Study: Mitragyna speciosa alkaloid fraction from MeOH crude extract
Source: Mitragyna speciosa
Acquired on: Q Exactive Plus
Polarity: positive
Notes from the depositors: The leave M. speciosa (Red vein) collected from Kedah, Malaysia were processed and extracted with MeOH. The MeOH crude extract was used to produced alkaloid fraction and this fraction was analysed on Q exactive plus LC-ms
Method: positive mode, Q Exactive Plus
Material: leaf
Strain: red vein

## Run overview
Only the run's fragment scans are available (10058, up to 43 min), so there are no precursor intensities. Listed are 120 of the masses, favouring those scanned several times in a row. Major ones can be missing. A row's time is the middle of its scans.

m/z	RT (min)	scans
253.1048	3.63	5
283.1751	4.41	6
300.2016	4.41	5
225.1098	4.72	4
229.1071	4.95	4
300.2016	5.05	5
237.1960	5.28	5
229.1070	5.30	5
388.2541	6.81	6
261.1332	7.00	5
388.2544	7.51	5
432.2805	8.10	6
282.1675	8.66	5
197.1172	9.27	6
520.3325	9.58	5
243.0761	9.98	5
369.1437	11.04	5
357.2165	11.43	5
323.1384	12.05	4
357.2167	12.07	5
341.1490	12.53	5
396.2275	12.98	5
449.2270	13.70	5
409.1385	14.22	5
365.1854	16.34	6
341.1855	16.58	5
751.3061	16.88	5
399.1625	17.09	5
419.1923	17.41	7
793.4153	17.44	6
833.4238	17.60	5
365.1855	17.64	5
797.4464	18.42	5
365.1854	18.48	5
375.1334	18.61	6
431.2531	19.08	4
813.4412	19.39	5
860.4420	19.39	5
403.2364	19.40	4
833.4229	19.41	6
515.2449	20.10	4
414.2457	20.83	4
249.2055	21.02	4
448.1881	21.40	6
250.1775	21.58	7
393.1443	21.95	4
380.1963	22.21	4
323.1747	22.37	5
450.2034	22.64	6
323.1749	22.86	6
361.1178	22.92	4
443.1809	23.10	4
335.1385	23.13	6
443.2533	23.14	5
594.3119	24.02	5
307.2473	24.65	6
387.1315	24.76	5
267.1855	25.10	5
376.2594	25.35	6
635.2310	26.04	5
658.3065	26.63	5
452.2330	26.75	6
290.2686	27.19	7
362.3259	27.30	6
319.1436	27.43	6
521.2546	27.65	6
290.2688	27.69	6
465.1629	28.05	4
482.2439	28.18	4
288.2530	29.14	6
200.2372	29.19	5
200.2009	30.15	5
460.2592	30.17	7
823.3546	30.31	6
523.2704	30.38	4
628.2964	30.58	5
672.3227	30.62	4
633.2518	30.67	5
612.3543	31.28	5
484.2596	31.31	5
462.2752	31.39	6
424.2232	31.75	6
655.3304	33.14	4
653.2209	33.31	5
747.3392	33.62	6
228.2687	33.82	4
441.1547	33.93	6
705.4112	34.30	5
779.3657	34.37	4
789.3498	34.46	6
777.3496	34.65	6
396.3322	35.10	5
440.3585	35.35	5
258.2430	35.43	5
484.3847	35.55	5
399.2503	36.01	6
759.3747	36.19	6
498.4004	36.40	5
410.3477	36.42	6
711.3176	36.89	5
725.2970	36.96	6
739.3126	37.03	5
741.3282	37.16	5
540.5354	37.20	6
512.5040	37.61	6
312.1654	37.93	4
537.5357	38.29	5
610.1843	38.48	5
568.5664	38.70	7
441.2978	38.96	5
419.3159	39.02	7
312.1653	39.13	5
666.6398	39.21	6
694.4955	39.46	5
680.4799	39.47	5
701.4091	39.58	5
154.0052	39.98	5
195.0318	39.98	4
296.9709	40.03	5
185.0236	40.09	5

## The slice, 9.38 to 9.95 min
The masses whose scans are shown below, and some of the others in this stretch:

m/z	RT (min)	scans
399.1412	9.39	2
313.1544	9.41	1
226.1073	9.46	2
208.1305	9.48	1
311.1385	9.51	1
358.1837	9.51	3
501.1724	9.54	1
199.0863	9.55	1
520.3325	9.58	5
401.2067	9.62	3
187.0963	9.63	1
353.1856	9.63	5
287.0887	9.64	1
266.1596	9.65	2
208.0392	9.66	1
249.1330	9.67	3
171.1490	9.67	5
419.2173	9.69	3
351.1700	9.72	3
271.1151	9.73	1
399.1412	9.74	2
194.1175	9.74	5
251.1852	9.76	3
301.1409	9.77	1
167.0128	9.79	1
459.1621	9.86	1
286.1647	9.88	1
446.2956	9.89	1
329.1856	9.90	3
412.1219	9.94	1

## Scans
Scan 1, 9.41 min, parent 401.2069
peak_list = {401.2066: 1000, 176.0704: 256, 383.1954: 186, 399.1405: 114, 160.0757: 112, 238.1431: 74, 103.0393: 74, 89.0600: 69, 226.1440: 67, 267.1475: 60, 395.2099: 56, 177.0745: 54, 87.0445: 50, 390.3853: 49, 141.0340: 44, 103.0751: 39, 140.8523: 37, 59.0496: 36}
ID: C22H29N2O5+; most likely C22H28N2O5 as [M+H]+. No structure assigned. Likely class: Corynanthean-type alkaloids.
Candidates for C22H28N2O5 [M+H]+, with the chance of each:
  CCC1CN2CCC3(O)C(=Nc4cccc(O)c43)C2CC1C(=COC)C(=O)OC (in silico), p=0.20
  CCC1CN2CCC3(O)C(=Nc4cccc(O)c43)C2CC1C(=CCO)C(=O)OC, p=0.04
  not listed, p=0.76
Fragment ions:
  59.0496 = C3H7O+
  87.0445 = C4H7O2+
  103.0393 = C4H7O3+
  103.0751 = C5H11O2+
  160.0757 = C10H10NO+
  176.0704 = C10H10NO2+
  226.1440 = C12H20NO3+ (C10H9NO2 lost)
  238.1431 = C13H20NO3+ (C9H9NO2 lost)
  267.1475 = C14H21NO4+•
  383.1954 = C22H27N2O4+ (H2O lost)
  401.2066 = C22H29N2O5+ precursor

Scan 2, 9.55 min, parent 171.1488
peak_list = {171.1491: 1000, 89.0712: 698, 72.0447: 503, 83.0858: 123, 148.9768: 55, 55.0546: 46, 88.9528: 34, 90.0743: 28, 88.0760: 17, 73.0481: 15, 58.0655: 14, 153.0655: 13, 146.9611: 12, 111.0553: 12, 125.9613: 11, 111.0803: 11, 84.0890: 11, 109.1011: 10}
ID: C9H19N2O+; most likely C9H18N2O as [M+H]+. No structure assigned.
Candidates for C9H18N2O [M+H]+, with the chance of each:
  3-Cyclohexyl-1,1-dimethylurea, CN(C)C(=O)NC1CCCCC1, p=0.14
  not listed, p=0.86
Fragment ions:
  55.0546 = C4H7+ (C5H12N2O lost)
  72.0447 = C3H6NO+ (C6H13N lost)
  83.0858 = C6H11+ (C3H8N2O lost)
  89.0712 = C3H9N2O+ (C6H10 lost)
  171.1491 = C9H19N2O+ precursor

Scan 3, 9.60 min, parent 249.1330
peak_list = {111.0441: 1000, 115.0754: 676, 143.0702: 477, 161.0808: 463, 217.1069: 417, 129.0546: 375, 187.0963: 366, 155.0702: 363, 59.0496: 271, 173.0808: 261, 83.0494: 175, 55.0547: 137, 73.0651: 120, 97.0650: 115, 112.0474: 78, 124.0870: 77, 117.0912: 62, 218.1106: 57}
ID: C11H21O6+; most likely C11H20O6 as [M+H]+. No structure assigned.
Candidates for C11H20O6 [M+H]+, with the chance of each:
  6-O-[2-(2-hydroxyethoxy)ethyl] 1-O-methyl hexanedioate, COC(=O)CCCCC(=O)OCCOCCO (in silico), p=0.07
  O=C(O)CCCCCC(=O)OCCOCCO (in silico), p=0.04
  COCCOC(=O)CCCCC(=O)OCCO (in silico), p=0.03
  not listed, p=0.86
Fragment ions:
  55.0547 = C4H7+ (C7H14O6 lost)
  59.0496 = C3H7O+ (C8H14O5 lost)
  73.0651 = C4H9O+ (C7H12O5 lost)
  83.0494 = C5H7O+ (C6H14O5 lost)
  97.0650 = C6H9O+ (C5H12O5 lost)
  111.0441 = C6H7O2+
  115.0754 = C6H11O2+ (C5H10O4 lost)
  117.0912 = C6H13O2+ (C5H8O4 lost)
  129.0546 = C6H9O3+ (C5H12O3 lost)
  143.0702 = C7H11O3+ (C4H10O3 lost)
  155.0702 = C8H11O3+
  161.0808 = C7H13O4+ (C4H8O2 lost)
  173.0808 = C8H13O4+ (C3H8O2 lost)
  187.0963 = C9H15O4+ (C2H6O2 lost)
  217.1069 = C10H17O5+ (CH4O lost)

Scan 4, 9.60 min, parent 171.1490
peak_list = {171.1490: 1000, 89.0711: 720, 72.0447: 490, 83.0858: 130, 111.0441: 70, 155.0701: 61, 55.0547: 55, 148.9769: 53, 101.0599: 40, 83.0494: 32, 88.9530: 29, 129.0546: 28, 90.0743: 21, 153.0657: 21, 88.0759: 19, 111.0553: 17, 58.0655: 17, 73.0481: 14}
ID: [M+H]+ of C9H18N2O; a weak lead is 3-Cyclohexyl-1,1-dimethylurea, CN(C)C(=O)NC1CCCCC1 or something close to it.
Candidates for C9H18N2O [M+H]+, with the chance of each:
  3-Cyclohexyl-1,1-dimethylurea, CN(C)C(=O)NC1CCCCC1, p=0.32
  not listed, p=0.68
Fragment ions:
  55.0547 = C4H7+ (C5H12N2O lost)
  72.0447 = C3H6NO+ (C6H13N lost)
  83.0494 = C5H7O+ (C4H12N2 lost)
  83.0858 = C6H11+ (C3H8N2O lost)
  89.0711 = C3H9N2O+ (C6H10 lost)
  171.1490 = C9H19N2O+ precursor

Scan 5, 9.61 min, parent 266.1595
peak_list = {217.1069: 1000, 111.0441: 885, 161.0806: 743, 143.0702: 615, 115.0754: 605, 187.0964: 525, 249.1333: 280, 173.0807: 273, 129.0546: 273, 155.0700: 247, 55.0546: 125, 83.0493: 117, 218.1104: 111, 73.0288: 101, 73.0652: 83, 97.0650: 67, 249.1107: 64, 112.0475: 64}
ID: Comes out with scan 3, and together they fit one molecule, C11H20O6, as [M+H]+ there and [M+NH4]+ here. So this ion is probably C11H24NO6+.
Fragment ions:
  55.0546 = C4H7+
  73.0288 = C3H5O2+ (C8H19NO4 lost)
  73.0652 = C4H9O+ (C7H15NO5 lost)
  83.0493 = C5H7O+
  97.0650 = C6H9O+
  111.0441 = C6H7O2+
  115.0754 = C6H11O2+ (C5H13NO4 lost)
  129.0546 = C6H9O3+
  143.0702 = C7H11O3+
  155.0700 = C8H11O3+
  161.0806 = C7H13O4+ (C4H11NO2 lost)
  173.0807 = C8H13O4+
  187.0964 = C9H15O4+
  217.1069 = C10H17O5+
  249.1333 = C11H21O6+ (NH3 lost)

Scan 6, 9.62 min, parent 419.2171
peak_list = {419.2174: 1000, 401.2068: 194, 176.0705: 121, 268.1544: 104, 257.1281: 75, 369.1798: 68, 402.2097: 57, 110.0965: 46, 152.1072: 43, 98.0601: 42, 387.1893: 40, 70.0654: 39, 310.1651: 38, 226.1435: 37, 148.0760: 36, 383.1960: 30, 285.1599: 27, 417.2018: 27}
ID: C22H31N2O6+; most likely C22H30N2O6 as [M+H]+. No structure assigned.
Fragment ions:
  70.0654 = C4H8N+
  98.0601 = C5H8NO+
  110.0965 = C7H12N+
  148.0760 = C9H10NO+
  152.1072 = C9H14NO+
  176.0705 = C10H10NO2+
  226.1435 = C12H20NO3+ (C10H11NO3 lost)
  257.1281 = C15H17N2O2+ (C7H14O4 lost)
  268.1544 = C14H22NO4+ (C8H9NO2 lost)
  285.1599 = C17H21N2O2+ (C5H10O4 lost)
  310.1651 = C16H24NO5+ (C6H7NO lost)
  369.1798 = C21H25N2O4+
  383.1960 = C22H27N2O4+ (2 H2O lost)
  401.2068 = C22H29N2O5+ (H2O lost)
  419.2174 = C22H31N2O6+ precursor

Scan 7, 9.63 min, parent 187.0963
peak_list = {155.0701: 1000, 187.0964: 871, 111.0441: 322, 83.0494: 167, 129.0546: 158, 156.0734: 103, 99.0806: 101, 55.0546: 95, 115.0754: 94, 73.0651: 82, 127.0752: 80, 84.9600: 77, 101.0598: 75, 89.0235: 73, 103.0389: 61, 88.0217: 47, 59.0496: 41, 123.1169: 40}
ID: C9H15O4+; most likely C9H14O4 as [M+H]+. No structure assigned.
Fragment ions:
  55.0546 = C4H7+ (C5H8O4 lost)
  59.0496 = C3H7O+ (C6H8O3 lost)
  73.0651 = C4H9O+ (C5H6O3 lost)
  83.0494 = C5H7O+ (C4H8O3 lost)
  89.0235 = C3H5O3+ (C6H10O lost)
  99.0806 = C6H11O+ (C3H4O3 lost)
  101.0598 = C5H9O2+ (C4H6O2 lost)
  103.0389 = C4H7O3+ (C5H8O lost)
  111.0441 = C6H7O2+ (C3H8O2 lost)
  115.0754 = C6H11O2+ (C3H4O2 lost)
  127.0752 = C7H11O2+ (C2H4O2 lost)
  129.0546 = C6H9O3+ (C3H6O lost)
  155.0701 = C8H11O3+ (CH4O lost)
  187.0964 = C9H15O4+ precursor

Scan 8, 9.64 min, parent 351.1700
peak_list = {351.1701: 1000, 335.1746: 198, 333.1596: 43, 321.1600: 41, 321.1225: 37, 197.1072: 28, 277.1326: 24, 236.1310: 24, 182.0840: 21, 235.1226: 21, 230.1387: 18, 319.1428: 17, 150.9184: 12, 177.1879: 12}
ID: Composition C21H23N2O3+; not identified further.
Fragment ions:
  182.0840 = C12H10N2+•
  197.1072 = C13H13N2+ (C8H10O3 lost)
  235.1226 = C16H15N2+ (C5H8O3 lost)
  236.1310 = C16H16N2+•
  277.1326 = C18H17N2O+ (C3H6O2 lost)
  319.1428 = C20H19N2O2+ (CH4O lost)
  321.1225 = C19H17N2O3+ (C2H6 lost)
  321.1600 = C20H21N2O2+ (CH2O lost)
  333.1596 = C21H21N2O2+ (H2O lost)
  351.1701 = C21H23N2O3+ precursor

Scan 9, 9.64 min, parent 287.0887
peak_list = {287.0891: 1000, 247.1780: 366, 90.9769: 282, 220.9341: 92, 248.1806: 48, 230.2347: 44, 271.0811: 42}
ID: Comes out with scan 3, and the two masses fit one molecule, C11H20O6, as [M+H]+ there and [M+K]+ here. That would make the ion C11H20KO6+.

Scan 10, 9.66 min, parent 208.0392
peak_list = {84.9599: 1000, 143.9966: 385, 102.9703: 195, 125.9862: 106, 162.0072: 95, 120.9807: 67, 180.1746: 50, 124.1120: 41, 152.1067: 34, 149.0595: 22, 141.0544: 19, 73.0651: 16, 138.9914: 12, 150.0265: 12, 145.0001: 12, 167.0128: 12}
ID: Probably not a sample metabolite as such: calcium adduct ion, CaC7H10N3O2+.

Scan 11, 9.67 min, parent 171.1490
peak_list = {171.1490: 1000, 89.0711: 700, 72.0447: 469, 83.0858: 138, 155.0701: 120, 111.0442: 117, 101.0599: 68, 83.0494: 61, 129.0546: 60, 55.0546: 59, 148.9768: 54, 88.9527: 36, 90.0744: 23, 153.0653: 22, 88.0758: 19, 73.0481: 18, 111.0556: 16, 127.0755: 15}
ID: [M+H]+ of C9H18N2O; a weak lead is 3-Cyclohexyl-1,1-dimethylurea, CN(C)C(=O)NC1CCCCC1 or something close to it.
Candidates for C9H18N2O [M+H]+, with the chance of each:
  3-Cyclohexyl-1,1-dimethylurea, CN(C)C(=O)NC1CCCCC1, p=0.32
  not listed, p=0.68
Fragment ions:
  55.0546 = C4H7+ (C5H12N2O lost)
  72.0447 = C3H6NO+ (C6H13N lost)
  83.0494 = C5H7O+ (C4H12N2 lost)
  83.0858 = C6H11+ (C3H8N2O lost)
  89.0711 = C3H9N2O+ (C6H10 lost)
  171.1490 = C9H19N2O+ precursor

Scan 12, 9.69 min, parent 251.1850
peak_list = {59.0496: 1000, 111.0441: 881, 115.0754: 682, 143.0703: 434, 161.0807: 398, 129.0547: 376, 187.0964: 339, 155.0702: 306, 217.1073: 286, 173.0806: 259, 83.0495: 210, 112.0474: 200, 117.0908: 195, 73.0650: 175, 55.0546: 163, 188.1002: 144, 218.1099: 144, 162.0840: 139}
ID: Tentative composition C12H27O5+.
Candidates for C12H26O5 [M+H]+, with the chance of each:
  Tetrapropylene glycol, CC(O)COC(C)COC(C)COC(C)CO, p=0.13
  CC(O)COC(C)COCC(C)OCC(C)O, p=0.09
  CC(O)COCC(C)OC(C)COCC(C)O, p=0.04
  not listed, p=0.74
Fragment ions:
  55.0546 = C4H7+
  59.0496 = C3H7O+ (C9H20O4 lost)
  73.0650 = C4H9O+ (C8H18O4 lost)
  83.0495 = C5H7O+
  111.0441 = C6H7O2+
  115.0754 = C6H11O2+
  117.0908 = C6H13O2+ (C6H14O3 lost)
  129.0547 = C6H9O3+

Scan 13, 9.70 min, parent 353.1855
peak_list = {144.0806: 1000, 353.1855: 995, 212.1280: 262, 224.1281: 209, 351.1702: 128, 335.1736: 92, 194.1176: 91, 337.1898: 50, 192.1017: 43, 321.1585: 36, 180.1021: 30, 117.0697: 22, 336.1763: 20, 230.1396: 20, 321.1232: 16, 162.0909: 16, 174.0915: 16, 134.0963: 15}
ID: C21H25N2O3+; most likely C21H24N2O3 as [M+H]+. No structure assigned.
Fragment ions:
  144.0806 = C10H10N+
  192.1017 = C11H14NO2+ (C10H11NO lost)
  194.1176 = C11H16NO2+ (C10H9NO lost)
  212.1280 = C11H18NO3+ (C10H7N lost)
  224.1281 = C12H18NO3+ (C9H7N lost)
  335.1736 = C21H23N2O2+ (H2O lost)
  353.1855 = C21H25N2O3+ precursor

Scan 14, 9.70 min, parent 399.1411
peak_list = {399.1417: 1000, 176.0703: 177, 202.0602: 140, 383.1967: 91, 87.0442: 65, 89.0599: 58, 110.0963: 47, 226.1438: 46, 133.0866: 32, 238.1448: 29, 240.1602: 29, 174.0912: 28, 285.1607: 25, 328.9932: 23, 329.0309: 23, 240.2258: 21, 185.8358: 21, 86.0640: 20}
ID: Small ions: 133.0866 C6H13O3+, 110.0963 C7H12N+, 89.0599 C4H9O2+, 87.0442 C4H7O2+. Often a marker: 133.0866 (polyethylene glycol unit), 89.0599 (polyethylene glycol unit); isomers are possible.

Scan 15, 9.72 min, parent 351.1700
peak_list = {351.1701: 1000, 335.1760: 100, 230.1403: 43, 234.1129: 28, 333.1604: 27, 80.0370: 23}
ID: Composition C21H23N2O3+; not identified further.
Candidates for C21H22N2O3 [M+H]+, with the chance of each:
  CCC(=NO)c1cc(C)nc2c(-c3ccc(OC)cc3OC)cccc12, p=0.18
  Pseudostrychnine, O=C1CC2OCC=C3CN4CCC56c7ccccc7N1C5C2C3CC46O, p=0.14
  not listed, p=0.68
Fragment ions:
  80.0370 = C4H4N2+•
  230.1403 = C14H18N2O+•
  234.1129 = C13H16NO3+ (C8H7N lost)
  333.1604 = C21H21N2O2+ (H2O lost)
  351.1701 = C21H23N2O3+ precursor

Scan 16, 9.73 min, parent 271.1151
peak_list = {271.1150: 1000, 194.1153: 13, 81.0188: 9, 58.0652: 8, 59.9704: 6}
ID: Elutes with scan 3, and together they fit one molecule, C11H20O6, as [M+H]+ there and [M+Na]+ here. The ion is then C11H20NaO6+.

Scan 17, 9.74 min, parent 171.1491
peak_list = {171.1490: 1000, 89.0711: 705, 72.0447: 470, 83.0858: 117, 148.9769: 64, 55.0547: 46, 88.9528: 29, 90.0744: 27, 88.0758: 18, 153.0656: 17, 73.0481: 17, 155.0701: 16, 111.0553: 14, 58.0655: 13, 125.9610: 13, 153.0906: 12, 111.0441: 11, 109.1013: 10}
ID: C9H19N2O+; most likely C9H18N2O as [M+H]+. No structure assigned.
Candidates for C9H18N2O [M+H]+, with the chance of each:
  3-Cyclohexyl-1,1-dimethylurea, CN(C)C(=O)NC1CCCCC1, p=0.14
  not listed, p=0.86
Fragment ions:
  55.0547 = C4H7+ (C5H12N2O lost)
  72.0447 = C3H6NO+ (C6H13N lost)
  83.0858 = C6H11+ (C3H8N2O lost)
  89.0711 = C3H9N2O+ (C6H10 lost)
  171.1490 = C9H19N2O+ precursor

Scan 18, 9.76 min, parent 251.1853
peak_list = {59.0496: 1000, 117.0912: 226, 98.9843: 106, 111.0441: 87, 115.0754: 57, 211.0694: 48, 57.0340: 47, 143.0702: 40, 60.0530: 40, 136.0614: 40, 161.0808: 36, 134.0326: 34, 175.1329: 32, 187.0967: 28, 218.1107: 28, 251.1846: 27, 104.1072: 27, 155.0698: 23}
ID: [M+H]+ of C12H26O5; best candidate, uncertain: Tetrapropylene glycol, CC(O)COC(C)COC(C)COC(C)CO.
Candidates for C12H26O5 [M+H]+, with the chance of each:
  Tetrapropylene glycol, CC(O)COC(C)COC(C)COC(C)CO, p=0.50
  CC(O)COCC(C)OC(C)COCC(C)O, p=0.07
  1-[2-[2-(2-hydroxypropoxy)propoxy]propoxy]propan-2-ol, CC(O)COCC(C)OCC(C)OCC(C)O, p=0.06
  3-[3-[3-(3-hydroxypropoxy)propoxy]propoxy]propan-1-ol, OCCCOCCCOCCCOCCCO, p=0.04
  not listed, p=0.33
Fragment ions:
  57.0340 = C3H5O+
  59.0496 = C3H7O+ (C9H20O4 lost)
  111.0441 = C6H7O2+
  115.0754 = C6H11O2+
  117.0912 = C6H13O2+ (C6H14O3 lost)
  251.1846 = C12H27O5+ precursor

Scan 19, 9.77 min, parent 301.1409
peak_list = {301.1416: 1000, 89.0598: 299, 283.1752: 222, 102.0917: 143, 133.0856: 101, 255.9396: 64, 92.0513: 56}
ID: Small ions: 102.0917 C5H12NO+, 89.0598 C4H9O2+. Often a marker: 89.0598 (polyethylene glycol unit); isomers are possible.

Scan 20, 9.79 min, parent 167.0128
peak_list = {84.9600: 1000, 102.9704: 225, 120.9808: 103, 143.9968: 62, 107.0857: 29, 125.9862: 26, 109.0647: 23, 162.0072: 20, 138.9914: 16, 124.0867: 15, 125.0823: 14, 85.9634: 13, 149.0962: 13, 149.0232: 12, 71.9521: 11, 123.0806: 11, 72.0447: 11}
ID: Reads as inorganic or metal-containing ion.

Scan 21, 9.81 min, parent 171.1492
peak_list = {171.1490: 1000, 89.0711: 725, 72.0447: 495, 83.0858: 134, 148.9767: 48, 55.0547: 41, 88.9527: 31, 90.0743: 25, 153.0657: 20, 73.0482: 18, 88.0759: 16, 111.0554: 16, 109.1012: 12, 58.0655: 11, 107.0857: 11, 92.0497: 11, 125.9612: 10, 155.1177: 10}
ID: C9H19N2O+; most likely C9H18N2O as [M+H]+. No structure assigned.
Candidates for C9H18N2O [M+H]+, with the chance of each:
  3-Cyclohexyl-1,1-dimethylurea, CN(C)C(=O)NC1CCCCC1, p=0.14
  not listed, p=0.86
Fragment ions:
  55.0547 = C4H7+ (C5H12N2O lost)
  72.0447 = C3H6NO+ (C6H13N lost)
  83.0858 = C6H11+ (C3H8N2O lost)
  89.0711 = C3H9N2O+ (C6H10 lost)
  171.1490 = C9H19N2O+ precursor

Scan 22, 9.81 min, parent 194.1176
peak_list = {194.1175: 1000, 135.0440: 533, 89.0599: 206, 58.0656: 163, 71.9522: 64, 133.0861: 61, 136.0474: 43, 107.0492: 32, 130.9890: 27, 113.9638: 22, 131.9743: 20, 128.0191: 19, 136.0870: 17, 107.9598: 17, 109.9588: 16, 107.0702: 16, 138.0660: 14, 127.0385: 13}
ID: Tentative composition C11H16NO2+. Possibly formed in the source.
Fragment ions:
  58.0656 = C3H8N+ (C8H8O2 lost)
  107.0492 = C7H7O+ (C4H9NO lost)
  135.0440 = C8H7O2+ (C3H9N lost)
  194.1175 = C11H16NO2+ precursor

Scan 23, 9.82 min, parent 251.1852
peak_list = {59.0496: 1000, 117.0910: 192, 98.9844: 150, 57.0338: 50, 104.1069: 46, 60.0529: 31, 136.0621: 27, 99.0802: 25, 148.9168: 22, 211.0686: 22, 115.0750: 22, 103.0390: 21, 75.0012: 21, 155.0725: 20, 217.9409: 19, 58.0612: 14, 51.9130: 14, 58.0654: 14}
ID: [M+H]+ of C12H26O5; best candidate, uncertain: Tetrapropylene glycol, CC(O)COC(C)COC(C)COC(C)CO.
Candidates for C12H26O5 [M+H]+, with the chance of each:
  Tetrapropylene glycol, CC(O)COC(C)COC(C)COC(C)CO, p=0.52
  CC(O)COCC(C)OC(C)COCC(C)O, p=0.07
  1-[2-[2-(2-hydroxypropoxy)propoxy]propoxy]propan-2-ol, CC(O)COCC(C)OCC(C)OCC(C)O, p=0.06
  3-[3-[3-(3-hydroxypropoxy)propoxy]propoxy]propan-1-ol, OCCCOCCCOCCCOCCCO, p=0.04
  not listed, p=0.31
Fragment ions:
  57.0338 = C3H5O+
  59.0496 = C3H7O+ (C9H20O4 lost)
  117.0910 = C6H13O2+ (C6H14O3 lost)

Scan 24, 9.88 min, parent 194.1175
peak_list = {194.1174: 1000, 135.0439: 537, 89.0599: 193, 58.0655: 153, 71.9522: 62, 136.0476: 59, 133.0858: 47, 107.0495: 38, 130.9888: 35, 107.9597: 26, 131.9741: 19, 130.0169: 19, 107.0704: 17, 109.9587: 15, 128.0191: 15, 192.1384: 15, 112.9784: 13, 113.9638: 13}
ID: Tentative composition C11H16NO2+. This spectrum alone may not be enough to confirm it.
Candidates, with the chance of each:
  (4-carboxyphenyl)methyl-trimethylazanium, C[N+](C)(C)Cc1ccc(C(=O)O)cc1 as [M]+, p=0.18
  (3-carboxyphenyl)methyl-trimethylazanium, C[N+](C)(C)Cc1cccc(C(=O)O)c1 as [M]+, p=0.13
  1,3-Benzodioxolylbutanamine, CCC(N)Cc1ccc2c(c1)OCO2 as [M+H]+, p=0.04
  not listed, p=0.65
Fragment ions:
  58.0655 = C3H8N+ (C8H8O2 lost)
  107.0495 = C7H7O+ (C4H9NO lost)
  135.0439 = C8H7O2+ (C3H9N lost)
  194.1174 = C11H16NO2+ precursor

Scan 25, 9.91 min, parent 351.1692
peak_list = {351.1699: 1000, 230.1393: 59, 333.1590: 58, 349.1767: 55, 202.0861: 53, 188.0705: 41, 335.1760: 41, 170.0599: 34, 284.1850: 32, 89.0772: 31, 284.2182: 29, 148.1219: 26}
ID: Tentative composition C21H23N2O3+. This scan alone may not settle the call.

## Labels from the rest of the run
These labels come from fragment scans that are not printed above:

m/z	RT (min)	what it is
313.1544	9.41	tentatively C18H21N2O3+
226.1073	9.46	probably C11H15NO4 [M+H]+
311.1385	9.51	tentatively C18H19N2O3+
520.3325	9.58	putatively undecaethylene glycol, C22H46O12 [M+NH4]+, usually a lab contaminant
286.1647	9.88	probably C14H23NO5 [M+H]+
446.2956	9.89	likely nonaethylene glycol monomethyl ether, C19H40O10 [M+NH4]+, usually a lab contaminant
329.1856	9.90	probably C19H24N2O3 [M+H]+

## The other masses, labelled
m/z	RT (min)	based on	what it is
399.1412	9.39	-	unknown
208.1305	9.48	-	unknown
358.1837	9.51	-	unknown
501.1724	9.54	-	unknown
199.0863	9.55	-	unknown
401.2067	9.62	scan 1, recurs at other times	probably C22H28N2O5 [M+H]+ (perhaps background, or a peak's tail)
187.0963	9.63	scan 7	probably C9H14O4 [M+H]+
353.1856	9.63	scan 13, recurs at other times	probably C21H24N2O3 [M+H]+ (perhaps background, or a peak's tail)
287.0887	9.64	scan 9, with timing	probably [M+K]+ of the molecule that gives 249.1330 (C11H20O6)
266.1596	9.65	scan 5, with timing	probably [M+NH4]+ of the molecule that gives 249.1330 (C11H20O6)
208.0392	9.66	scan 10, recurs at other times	probably a calcium adduct ion (perhaps background, or a peak's tail)
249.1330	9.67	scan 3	probably C11H20O6 [M+H]+
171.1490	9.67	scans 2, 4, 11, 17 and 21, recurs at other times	tentatively 3-Cyclohexyl-1,1-dimethylurea or an isomer, C9H18N2O [M+H]+ (perhaps background, or a peak's tail)
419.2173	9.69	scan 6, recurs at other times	probably C22H30N2O6 [M+H]+ (perhaps background, or a peak's tail)
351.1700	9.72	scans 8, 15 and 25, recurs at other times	C21H23N2O3+ (perhaps background, or a peak's tail)
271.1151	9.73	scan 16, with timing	probably [M+Na]+ of the molecule that gives 249.1330 (C11H20O6)
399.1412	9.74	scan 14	unknown
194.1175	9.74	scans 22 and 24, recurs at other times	tentatively C11H16NO2+ (perhaps background, or a peak's tail)
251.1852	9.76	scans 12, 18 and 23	tentatively Tetrapropylene glycol, C12H26O5 [M+H]+, usually a lab contaminant
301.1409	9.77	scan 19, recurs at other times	unknown (perhaps background, or a peak's tail)
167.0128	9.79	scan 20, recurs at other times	probably an inorganic or metal-containing ion (perhaps background, or a peak's tail)
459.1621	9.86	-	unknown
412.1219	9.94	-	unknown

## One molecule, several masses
- At 9.67 min, 4 masses probably come from one molecule, C11H20O6: 249.1330 [M+H]+, 271.1151 [M+Na]+, 266.1596 [M+NH4]+ and 287.0887 [M+K]+.